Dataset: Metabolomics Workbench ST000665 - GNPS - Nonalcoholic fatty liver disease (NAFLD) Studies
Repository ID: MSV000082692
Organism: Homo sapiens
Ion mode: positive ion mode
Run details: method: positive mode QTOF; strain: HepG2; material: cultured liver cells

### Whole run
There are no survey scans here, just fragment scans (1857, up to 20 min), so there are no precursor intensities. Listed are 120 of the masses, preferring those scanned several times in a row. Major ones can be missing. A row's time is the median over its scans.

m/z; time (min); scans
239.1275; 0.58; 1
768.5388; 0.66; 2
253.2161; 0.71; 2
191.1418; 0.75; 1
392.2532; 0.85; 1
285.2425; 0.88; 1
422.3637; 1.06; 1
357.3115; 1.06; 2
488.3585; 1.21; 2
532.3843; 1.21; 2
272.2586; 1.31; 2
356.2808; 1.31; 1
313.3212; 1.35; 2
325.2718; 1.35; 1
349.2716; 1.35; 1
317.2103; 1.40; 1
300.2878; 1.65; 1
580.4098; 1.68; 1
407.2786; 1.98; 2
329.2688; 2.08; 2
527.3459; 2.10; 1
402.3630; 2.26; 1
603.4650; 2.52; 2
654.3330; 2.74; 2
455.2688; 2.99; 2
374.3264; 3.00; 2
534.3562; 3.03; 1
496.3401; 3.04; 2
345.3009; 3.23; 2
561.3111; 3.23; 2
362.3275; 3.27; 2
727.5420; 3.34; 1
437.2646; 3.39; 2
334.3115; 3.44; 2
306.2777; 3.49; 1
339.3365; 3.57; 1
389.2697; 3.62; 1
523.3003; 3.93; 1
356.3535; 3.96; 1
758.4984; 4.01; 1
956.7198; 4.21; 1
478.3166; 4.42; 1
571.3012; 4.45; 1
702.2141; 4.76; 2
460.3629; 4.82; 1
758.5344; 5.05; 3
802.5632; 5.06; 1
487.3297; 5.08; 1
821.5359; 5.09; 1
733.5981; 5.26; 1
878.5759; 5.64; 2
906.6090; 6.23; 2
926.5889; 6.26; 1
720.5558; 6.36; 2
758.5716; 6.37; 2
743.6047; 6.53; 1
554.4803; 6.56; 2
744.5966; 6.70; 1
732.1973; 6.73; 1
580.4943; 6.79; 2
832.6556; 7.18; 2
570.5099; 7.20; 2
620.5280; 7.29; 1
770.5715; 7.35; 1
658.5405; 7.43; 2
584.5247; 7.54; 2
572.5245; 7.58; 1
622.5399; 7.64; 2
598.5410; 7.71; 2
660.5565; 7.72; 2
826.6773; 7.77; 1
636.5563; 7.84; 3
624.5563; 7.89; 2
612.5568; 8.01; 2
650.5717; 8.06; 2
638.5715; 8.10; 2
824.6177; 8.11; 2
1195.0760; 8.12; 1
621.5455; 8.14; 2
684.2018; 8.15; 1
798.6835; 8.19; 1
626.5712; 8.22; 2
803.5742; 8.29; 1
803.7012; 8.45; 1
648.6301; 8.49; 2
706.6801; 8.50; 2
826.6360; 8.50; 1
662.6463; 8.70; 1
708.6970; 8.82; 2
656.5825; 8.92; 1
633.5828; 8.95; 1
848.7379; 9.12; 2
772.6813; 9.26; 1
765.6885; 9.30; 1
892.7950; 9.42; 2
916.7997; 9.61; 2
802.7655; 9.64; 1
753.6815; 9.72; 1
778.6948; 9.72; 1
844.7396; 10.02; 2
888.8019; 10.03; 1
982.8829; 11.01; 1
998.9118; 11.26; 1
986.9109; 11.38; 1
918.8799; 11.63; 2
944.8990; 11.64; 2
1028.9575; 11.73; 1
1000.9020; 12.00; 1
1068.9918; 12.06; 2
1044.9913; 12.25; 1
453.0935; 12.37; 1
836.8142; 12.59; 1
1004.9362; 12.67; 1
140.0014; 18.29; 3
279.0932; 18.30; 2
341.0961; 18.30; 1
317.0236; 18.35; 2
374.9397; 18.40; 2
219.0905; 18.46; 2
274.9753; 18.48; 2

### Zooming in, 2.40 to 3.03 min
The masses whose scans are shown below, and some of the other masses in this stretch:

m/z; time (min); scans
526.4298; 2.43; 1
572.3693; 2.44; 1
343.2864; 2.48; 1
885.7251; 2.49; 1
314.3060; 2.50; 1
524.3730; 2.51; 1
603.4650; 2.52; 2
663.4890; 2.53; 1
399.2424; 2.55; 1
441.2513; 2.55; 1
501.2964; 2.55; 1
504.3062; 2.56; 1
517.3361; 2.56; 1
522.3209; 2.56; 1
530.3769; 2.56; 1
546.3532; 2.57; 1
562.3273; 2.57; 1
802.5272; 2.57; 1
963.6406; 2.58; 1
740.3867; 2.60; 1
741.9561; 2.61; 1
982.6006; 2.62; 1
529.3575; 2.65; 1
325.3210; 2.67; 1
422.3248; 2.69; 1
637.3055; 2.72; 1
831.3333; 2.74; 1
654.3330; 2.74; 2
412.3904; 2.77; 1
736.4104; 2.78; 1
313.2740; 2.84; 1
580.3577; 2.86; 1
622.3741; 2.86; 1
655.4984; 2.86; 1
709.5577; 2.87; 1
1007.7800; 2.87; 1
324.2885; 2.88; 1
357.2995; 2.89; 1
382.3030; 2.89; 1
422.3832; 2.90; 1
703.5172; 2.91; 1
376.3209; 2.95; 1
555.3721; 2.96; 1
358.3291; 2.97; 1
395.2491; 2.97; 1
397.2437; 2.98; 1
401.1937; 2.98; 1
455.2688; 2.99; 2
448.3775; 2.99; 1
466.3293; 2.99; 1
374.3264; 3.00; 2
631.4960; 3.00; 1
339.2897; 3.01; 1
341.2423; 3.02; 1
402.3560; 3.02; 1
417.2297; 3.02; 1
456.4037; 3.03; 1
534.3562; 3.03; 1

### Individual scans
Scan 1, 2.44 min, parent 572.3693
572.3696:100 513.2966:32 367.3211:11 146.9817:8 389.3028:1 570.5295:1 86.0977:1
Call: C28H56NNaO7P+; most likely C28H56NO7P as [M+Na]+. No structure assigned. (p = 0.93).
Fragment ions:
  m/z 146.9817 C2H5NaO4P+
  m/z 513.2966 C25H47NaO7P+ (C3H9N lost)
  m/z 572.3696 precursor

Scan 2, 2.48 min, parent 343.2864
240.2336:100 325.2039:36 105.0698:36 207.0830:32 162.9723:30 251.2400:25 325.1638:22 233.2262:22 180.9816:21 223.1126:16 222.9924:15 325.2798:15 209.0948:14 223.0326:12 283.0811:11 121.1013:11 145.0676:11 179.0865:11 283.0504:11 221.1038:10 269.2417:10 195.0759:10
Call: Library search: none. No formula scored well. Small ions: 121.1013 C9H13+, 105.0698 C8H9+.

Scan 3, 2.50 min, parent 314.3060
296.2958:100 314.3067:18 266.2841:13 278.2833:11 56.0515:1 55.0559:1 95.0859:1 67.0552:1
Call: C19H40NO2+; most likely C19H39NO2 as [M+H]+. No structure assigned. (p = 0.98).
Fragment ions:
  m/z 266.2841 C18H36N+ (CH4O2 lost)
  m/z 278.2833 C19H36N+ (2 H2O lost)
  m/z 296.2958 C19H38NO+ (H2O lost)
  m/z 314.3067 precursor

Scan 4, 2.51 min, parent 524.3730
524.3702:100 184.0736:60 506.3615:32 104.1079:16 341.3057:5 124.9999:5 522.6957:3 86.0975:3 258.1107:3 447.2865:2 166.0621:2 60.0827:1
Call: Level 3: LPC 18:0 | C26H54NO7P | [M+H]+. The spectrum gives chain length, not branching or attachment site.
Fragment ions:
  m/z 86.0975 C5H12N+
  m/z 104.1079 C5H14NO+
  m/z 124.9999 C2H6O4P+
  m/z 184.0736 C5H15NO4P+
  m/z 258.1107 C8H21NO6P+
  m/z 341.3057 C21H41O3+
  m/z 506.3615 C26H53NO6P+ (H2O lost)
  m/z 524.3702 precursor

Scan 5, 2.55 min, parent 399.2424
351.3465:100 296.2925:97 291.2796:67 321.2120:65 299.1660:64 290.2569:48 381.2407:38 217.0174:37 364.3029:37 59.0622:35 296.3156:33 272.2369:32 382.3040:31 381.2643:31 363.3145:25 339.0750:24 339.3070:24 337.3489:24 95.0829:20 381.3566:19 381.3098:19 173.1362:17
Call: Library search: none. No formula scored well.

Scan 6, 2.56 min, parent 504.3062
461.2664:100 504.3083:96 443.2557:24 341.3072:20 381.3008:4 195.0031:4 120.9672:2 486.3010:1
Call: LPE 18:0, C23H48NO7P, [M+Na]+ (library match).
Fragment ions:
  m/z 195.0031 C3H9NaO6P+
  m/z 341.3072 C21H41O3+
  m/z 443.2557 C21H41NaO6P+ (C2H7NO lost)
  m/z 461.2664 C21H43NaO7P+ (C2H5N lost)
  m/z 504.3083 precursor

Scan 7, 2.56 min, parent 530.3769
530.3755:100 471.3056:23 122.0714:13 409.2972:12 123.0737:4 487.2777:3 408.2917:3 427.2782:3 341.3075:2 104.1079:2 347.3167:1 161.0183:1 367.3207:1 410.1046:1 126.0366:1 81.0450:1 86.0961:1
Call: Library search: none. No formula scored well. Losses from the precursor: C3H9N to 471.3056. Small ions: 104.1079 C5H14NO+.

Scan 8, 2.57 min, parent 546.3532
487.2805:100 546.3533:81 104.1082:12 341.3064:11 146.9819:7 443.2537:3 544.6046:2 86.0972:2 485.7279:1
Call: Elutes with scan 4, and together they fit one molecule, C26H54NO7P, as [M+H]+ there and [M+Na]+ here. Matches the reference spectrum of LPC 18:0: C26H54NO7P, ion [M+Na]+. The spectrum gives chain length, not branching or attachment site.
Fragment ions:
  m/z 104.1082 C5H14NO+
  m/z 146.9819 C2H5NaO4P+
  m/z 341.3064 C21H41O3+
  m/z 443.2537 C21H41NaO6P+
  m/z 487.2805 C23H45NaO7P+ (C3H9N lost)
  m/z 546.3533 precursor

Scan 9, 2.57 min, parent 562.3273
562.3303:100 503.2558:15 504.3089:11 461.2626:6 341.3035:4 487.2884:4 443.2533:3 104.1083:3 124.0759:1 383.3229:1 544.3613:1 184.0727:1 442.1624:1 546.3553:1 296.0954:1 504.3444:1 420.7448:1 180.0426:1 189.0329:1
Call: Elutes with scan 4, and the two masses fit one molecule, C26H54NO7P, as [M+H]+ there and [M+K]+ here. Probably LPC 18:0, C26H54NO7P, as [M+K]+. Another ion of the same compound would help confirm this. (p = 0.79).
Fragment ions:
  m/z 104.1083 C5H14NO+
  m/z 124.0759 C7H10NO+
  m/z 341.3035 C21H41O3+
  m/z 443.2533 C25H40KO4+
  m/z 461.2626 C25H43KO3P+
  m/z 503.2558 C23H45KO7P+ (C3H9N lost)
  m/z 504.3444 C26H51NO6P+
  m/z 562.3303 precursor

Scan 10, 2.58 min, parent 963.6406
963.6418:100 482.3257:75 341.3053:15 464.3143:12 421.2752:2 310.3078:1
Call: Elutes with scan 6, and the two masses fit one molecule, C23H48NO7P, as [M+Na]+ there and [2M+H]+ here. So this ion is probably C46H97N2O14P2+.
Fragment ions:
  m/z 341.3053 C21H41O3+
  m/z 963.6418 precursor

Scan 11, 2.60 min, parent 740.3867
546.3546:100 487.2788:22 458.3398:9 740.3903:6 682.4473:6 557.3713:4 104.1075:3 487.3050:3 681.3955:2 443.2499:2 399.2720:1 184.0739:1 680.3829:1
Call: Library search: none. Tentative formulas, best first: C37H58NO14+, score 0.15.

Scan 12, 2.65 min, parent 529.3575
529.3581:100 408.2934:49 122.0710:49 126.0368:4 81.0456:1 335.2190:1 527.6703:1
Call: C30H49N4O2S+; most likely C30H49N4O2S as [M]+. No structure assigned. (p = 0.88).
Fragment ions:
  m/z 122.0710 C6H8N3+
  m/z 126.0368 C6H8NS+
  m/z 529.3581 precursor
Possible structures for C30H49N4O2S [M]+ (probability):
  CCCCCCCCC=CCCCCCCCC(=O)OCCc1sc[n+](Cc2cnc(C)nc2N)c1C (in silico) (14%)
  none of these (86%)

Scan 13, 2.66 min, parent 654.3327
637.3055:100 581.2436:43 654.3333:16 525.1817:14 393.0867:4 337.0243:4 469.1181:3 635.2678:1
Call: Tentatively CC(C)(C)c1ccc(OP2(=O)OCC3(CO2)COP(=O)(Oc2ccc(C(C)(C)C)cc2C(C)(C)C)OC3)c(C(C)(C)C)c1 (C33H50O8P2, [M+NH4]+). (p = 0.63).
Fragment ions:
  m/z 393.0867 C15H23O8P2+
  m/z 525.1817 C25H35O8P2+
  m/z 581.2436 C29H43O8P2+ (C4H11N lost)
  m/z 637.3055 C33H51O8P2+ (NH3 lost)
  m/z 654.3333 precursor
Possible structures for C33H50O8P2 [M+NH4]+ (probability):
  CC(C)(C)c1ccc(OP2(=O)OCC3(CO2)COP(=O)(Oc2ccc(C(C)(C)C)cc2C(C)(C)C)OC3)c(C(C)(C)C)c1 (63%)
  none of these (37%)

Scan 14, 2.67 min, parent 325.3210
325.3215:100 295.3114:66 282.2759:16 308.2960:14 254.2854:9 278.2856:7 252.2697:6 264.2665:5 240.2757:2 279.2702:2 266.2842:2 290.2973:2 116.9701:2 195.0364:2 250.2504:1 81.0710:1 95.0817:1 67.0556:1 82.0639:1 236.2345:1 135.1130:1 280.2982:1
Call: The ion is C20H41N2O+. (p = 0.99).
Fragment ions:
  m/z 252.2697 C17H34N+ (C3H7NO lost)
  m/z 254.2854 C17H36N+ (C3H5NO lost)
  m/z 278.2856 C19H36N+ (CH5NO lost)
  m/z 295.3114 C19H39N2+ (CH2O lost)
  m/z 308.2960 C20H38NO+ (NH3 lost)
  m/z 325.3215 precursor

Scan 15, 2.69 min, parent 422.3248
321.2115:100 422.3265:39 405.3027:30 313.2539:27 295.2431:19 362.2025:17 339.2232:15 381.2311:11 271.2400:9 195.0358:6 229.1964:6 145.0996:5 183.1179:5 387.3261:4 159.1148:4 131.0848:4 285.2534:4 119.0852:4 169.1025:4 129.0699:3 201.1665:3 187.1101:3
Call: Best ion formula, uncertain: C25H44NO4+. This scan alone may not settle the call. Some main peaks are unassigned, so the spectrum may be mixed.

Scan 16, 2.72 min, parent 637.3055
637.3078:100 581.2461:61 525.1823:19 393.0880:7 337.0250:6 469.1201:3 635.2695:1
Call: Comes out with scan 13, and together they fit one molecule, C33H50O8P2, as [M+NH4]+ there and [M+H]+ here. So this ion is probably C33H51O8P2+.
Fragment ions:
  m/z 393.0880 C15H23O8P2+
  m/z 469.1201 C21H27O8P2+
  m/z 525.1823 C25H35O8P2+
  m/z 581.2461 C29H43O8P2+ (C4H8 lost)
  m/z 637.3078 precursor

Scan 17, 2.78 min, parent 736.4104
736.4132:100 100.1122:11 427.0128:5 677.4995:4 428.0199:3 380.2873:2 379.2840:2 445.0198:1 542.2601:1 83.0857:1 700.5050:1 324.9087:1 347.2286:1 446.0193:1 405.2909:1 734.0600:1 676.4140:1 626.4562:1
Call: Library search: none. No formula scored well. Small ions: 100.1122 C6H14N+, 83.0857 C6H11+.

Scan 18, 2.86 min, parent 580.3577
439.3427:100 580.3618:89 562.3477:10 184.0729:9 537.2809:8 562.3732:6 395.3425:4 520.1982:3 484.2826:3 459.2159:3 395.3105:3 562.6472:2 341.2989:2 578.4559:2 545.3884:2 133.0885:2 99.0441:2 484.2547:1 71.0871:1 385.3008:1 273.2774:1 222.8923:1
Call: The ion is C28H55NO9P+. (p = 0.99).
Fragment ions:
  m/z 184.0729 C5H15NO4P+
  m/z 439.3427 C26H47O5+
  m/z 562.3477 C28H53NO8P+ (H2O lost)
  m/z 580.3618 precursor

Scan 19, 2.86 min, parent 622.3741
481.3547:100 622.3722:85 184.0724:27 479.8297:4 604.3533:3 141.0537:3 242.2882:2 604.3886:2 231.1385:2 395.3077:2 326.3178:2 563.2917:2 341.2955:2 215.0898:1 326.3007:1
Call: The ion is C30H57NO10P+. (p = 0.99). Likely class: Glycerophospholipids.
Fragment ions:
  m/z 184.0724 C5H15NO4P+
  m/z 481.3547 C28H49O6+
  m/z 622.3722 precursor

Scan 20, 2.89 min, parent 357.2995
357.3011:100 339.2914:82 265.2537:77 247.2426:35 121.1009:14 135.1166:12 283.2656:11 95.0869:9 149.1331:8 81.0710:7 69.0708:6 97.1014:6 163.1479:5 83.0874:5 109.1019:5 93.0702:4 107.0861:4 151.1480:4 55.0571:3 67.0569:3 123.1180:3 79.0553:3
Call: MG 18:1, C21H40O4, [M+H]+ (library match). The chain is known only by its carbons and double bonds.
Fragment ions:
  m/z 79.0553 C6H7+
  m/z 81.0710 C6H9+
  m/z 93.0702 C7H9+
  m/z 95.0869 C7H11+
  m/z 97.1014 C7H13+
  m/z 107.0861 C8H11+
  m/z 109.1019 C8H13+
  m/z 121.1009 C9H13+
  m/z 123.1180 C9H15+
  m/z 135.1166 C10H15+
  m/z 149.1331 C11H17+
  m/z 151.1480 C11H19+
  m/z 163.1479 C12H19+
  m/z 247.2426 C18H31+
  m/z 265.2537 C18H33O+ (C3H8O3 lost)
  m/z 283.2656 C18H35O2+ (C3H6O2 lost)
  m/z 339.2914 C21H39O3+ (H2O lost)
  m/z 357.3011 precursor

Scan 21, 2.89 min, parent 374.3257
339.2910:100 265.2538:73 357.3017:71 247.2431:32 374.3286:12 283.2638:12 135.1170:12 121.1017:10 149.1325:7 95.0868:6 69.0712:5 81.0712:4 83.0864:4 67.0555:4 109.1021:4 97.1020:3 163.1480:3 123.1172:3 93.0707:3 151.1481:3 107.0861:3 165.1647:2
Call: [M+NH4]+ of MG 18:1, C21H40O4. (p = 0.91).
Fragment ions:
  m/z 67.0555 C5H7+
  m/z 69.0712 C5H9+
  m/z 81.0712 C6H9+
  m/z 83.0864 C6H11+
  m/z 95.0868 C7H11+
  m/z 121.1017 C9H13+
  m/z 135.1170 C10H15+
  m/z 149.1325 C11H17+
  m/z 247.2431 C18H31+
  m/z 265.2538 C18H33O+
  m/z 283.2638 C18H35O2+ (C3H9NO2 lost)
  m/z 339.2910 C21H39O3+ (H2O + NH3 lost)
  m/z 357.3017 C21H41O4+ (NH3 lost)
  m/z 374.3286 precursor

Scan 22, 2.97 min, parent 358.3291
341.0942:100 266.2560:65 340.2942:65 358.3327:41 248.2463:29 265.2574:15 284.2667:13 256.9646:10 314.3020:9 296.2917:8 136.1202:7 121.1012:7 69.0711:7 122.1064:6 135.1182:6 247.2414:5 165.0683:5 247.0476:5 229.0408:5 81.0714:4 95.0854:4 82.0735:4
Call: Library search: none. No formula scored well. Small ions: 135.1182 C10H15+, 121.1012 C9H13+, 69.0711 C5H9+.

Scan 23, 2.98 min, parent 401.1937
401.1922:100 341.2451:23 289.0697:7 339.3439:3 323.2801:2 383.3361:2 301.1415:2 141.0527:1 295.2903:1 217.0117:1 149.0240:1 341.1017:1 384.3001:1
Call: Best ion formula, uncertain: C21H30NaO6+. This scan alone may not settle the call.

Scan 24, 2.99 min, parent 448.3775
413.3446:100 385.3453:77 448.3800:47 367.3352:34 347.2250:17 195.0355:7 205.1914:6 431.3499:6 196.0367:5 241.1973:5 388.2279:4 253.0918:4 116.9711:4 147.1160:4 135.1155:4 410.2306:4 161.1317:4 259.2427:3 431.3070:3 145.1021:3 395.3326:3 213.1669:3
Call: C28H50NO3+; most likely C28H46O3 as [M+NH4]+. No structure assigned. (p = 0.94).
Fragment ions:
  m/z 241.1973 C18H25+
  m/z 367.3352 C27H43+
  m/z 385.3453 C27H45O+ (CH5NO2 lost)
  m/z 413.3446 C28H45O2+ (H2O + NH3 lost)
  m/z 431.3499 C28H47O3+ (NH3 lost)
  m/z 448.3800 precursor

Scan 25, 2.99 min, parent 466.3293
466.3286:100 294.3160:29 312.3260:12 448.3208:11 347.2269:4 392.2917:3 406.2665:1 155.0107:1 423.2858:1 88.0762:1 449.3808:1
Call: C23H49NO6P+; most likely C23H48NO6P as [M+H]+. No structure assigned. (p = 0.98).
Fragment ions:
  m/z 294.3160 C20H40N+
  m/z 312.3260 C20H42NO+
  m/z 392.2917 C20H43NO4P+ (C3H6O2 lost)
  m/z 448.3208 C23H47NO5P+ (H2O lost)
  m/z 466.3286 precursor

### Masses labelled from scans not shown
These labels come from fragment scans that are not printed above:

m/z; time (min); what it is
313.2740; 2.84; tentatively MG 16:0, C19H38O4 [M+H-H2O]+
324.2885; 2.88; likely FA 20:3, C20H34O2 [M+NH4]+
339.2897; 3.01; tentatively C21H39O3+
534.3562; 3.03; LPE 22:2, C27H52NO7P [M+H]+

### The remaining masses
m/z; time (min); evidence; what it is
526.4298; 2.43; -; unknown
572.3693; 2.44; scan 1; probably C28H56NO7P [M+Na]+
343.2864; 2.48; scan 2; unknown
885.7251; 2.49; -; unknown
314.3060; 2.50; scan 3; probably C19H39NO2 [M+H]+
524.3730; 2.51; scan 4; LPC 18:0, C26H54NO7P [M+H]+
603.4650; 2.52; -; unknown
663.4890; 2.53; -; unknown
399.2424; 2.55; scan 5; unknown
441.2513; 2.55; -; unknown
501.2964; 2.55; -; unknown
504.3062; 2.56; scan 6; putatively LPE 18:0, C23H48NO7P [M+Na]+
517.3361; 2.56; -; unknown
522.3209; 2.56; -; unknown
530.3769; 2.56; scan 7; unknown
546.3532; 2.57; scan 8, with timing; probably [M+Na]+ of the molecule that gives 524.3730 (LPC 18:0)
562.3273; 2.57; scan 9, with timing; probably [M+K]+ of the molecule that gives 524.3730 (LPC 18:0)
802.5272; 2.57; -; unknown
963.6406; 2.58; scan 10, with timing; probably [2M+H]+ of the molecule that gives 504.3062 (putatively LPE 18:0)
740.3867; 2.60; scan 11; unknown
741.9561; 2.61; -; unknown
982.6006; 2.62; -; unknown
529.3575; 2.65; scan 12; probably C30H49N4O2S [M]+
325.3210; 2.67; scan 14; C20H41N2O+
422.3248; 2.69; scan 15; tentatively C25H44NO4+ (the spectrum may be mixed)
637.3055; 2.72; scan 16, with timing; probably [M+H]+ of the molecule that gives 654.3330 (C33H50O8P2), usually a lab contaminant
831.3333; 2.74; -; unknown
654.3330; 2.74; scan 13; tentatively CC(C)(C)c1ccc(OP2(=O)OCC3(CO2)COP(=O)(Oc2ccc(C(C)(C)C)cc2C(C)(C)C)OC3)c(C(C)(C)C)c1, C33H50O8P2 [M+NH4]+, usually a lab contaminant
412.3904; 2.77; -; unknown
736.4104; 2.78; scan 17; unknown
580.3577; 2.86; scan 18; C28H55NO9P+
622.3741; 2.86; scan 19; C30H57NO10P+
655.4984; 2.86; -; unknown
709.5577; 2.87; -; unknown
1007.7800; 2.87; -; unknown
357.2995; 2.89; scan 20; putatively MG 18:1, C21H40O4 [M+H]+
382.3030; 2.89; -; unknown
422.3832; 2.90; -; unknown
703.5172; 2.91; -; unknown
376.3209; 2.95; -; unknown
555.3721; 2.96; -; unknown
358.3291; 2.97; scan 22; unknown
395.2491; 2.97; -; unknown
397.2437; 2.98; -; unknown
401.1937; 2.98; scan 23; tentatively C21H30NaO6+
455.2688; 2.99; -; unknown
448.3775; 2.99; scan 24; probably C28H46O3 [M+NH4]+
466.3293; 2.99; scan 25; probably C23H48NO6P [M+H]+
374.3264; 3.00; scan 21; MG 18:1, C21H40O4 [M+NH4]+
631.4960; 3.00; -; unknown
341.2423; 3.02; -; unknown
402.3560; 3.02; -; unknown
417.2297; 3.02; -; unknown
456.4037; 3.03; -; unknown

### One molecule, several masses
- At 2.51 min, 3 masses probably come from one molecule, LPC 18:0 (C26H54NO7P): 524.3730 [M+H]+, 546.3532 [M+Na]+ and 562.3273 [M+K]+.
- At 2.56 min, 2 masses probably come from one molecule, putatively LPE 18:0 (C23H48NO7P): 504.3062 [M+Na]+ and 963.6406 [2M+H]+.
- At 2.74 min, 2 masses probably come from one molecule, tentatively CC(C)(C)c1ccc(OP2(=O)OCC3(CO2)COP(=O)(Oc2ccc(C(C)(C)C)cc2C(C)(C)C)OC3)c(C(C)(C)C)c1 (C33H50O8P2), usually a lab contaminant: 654.3330 [M+NH4]+ and 637.3055 [M+H]+.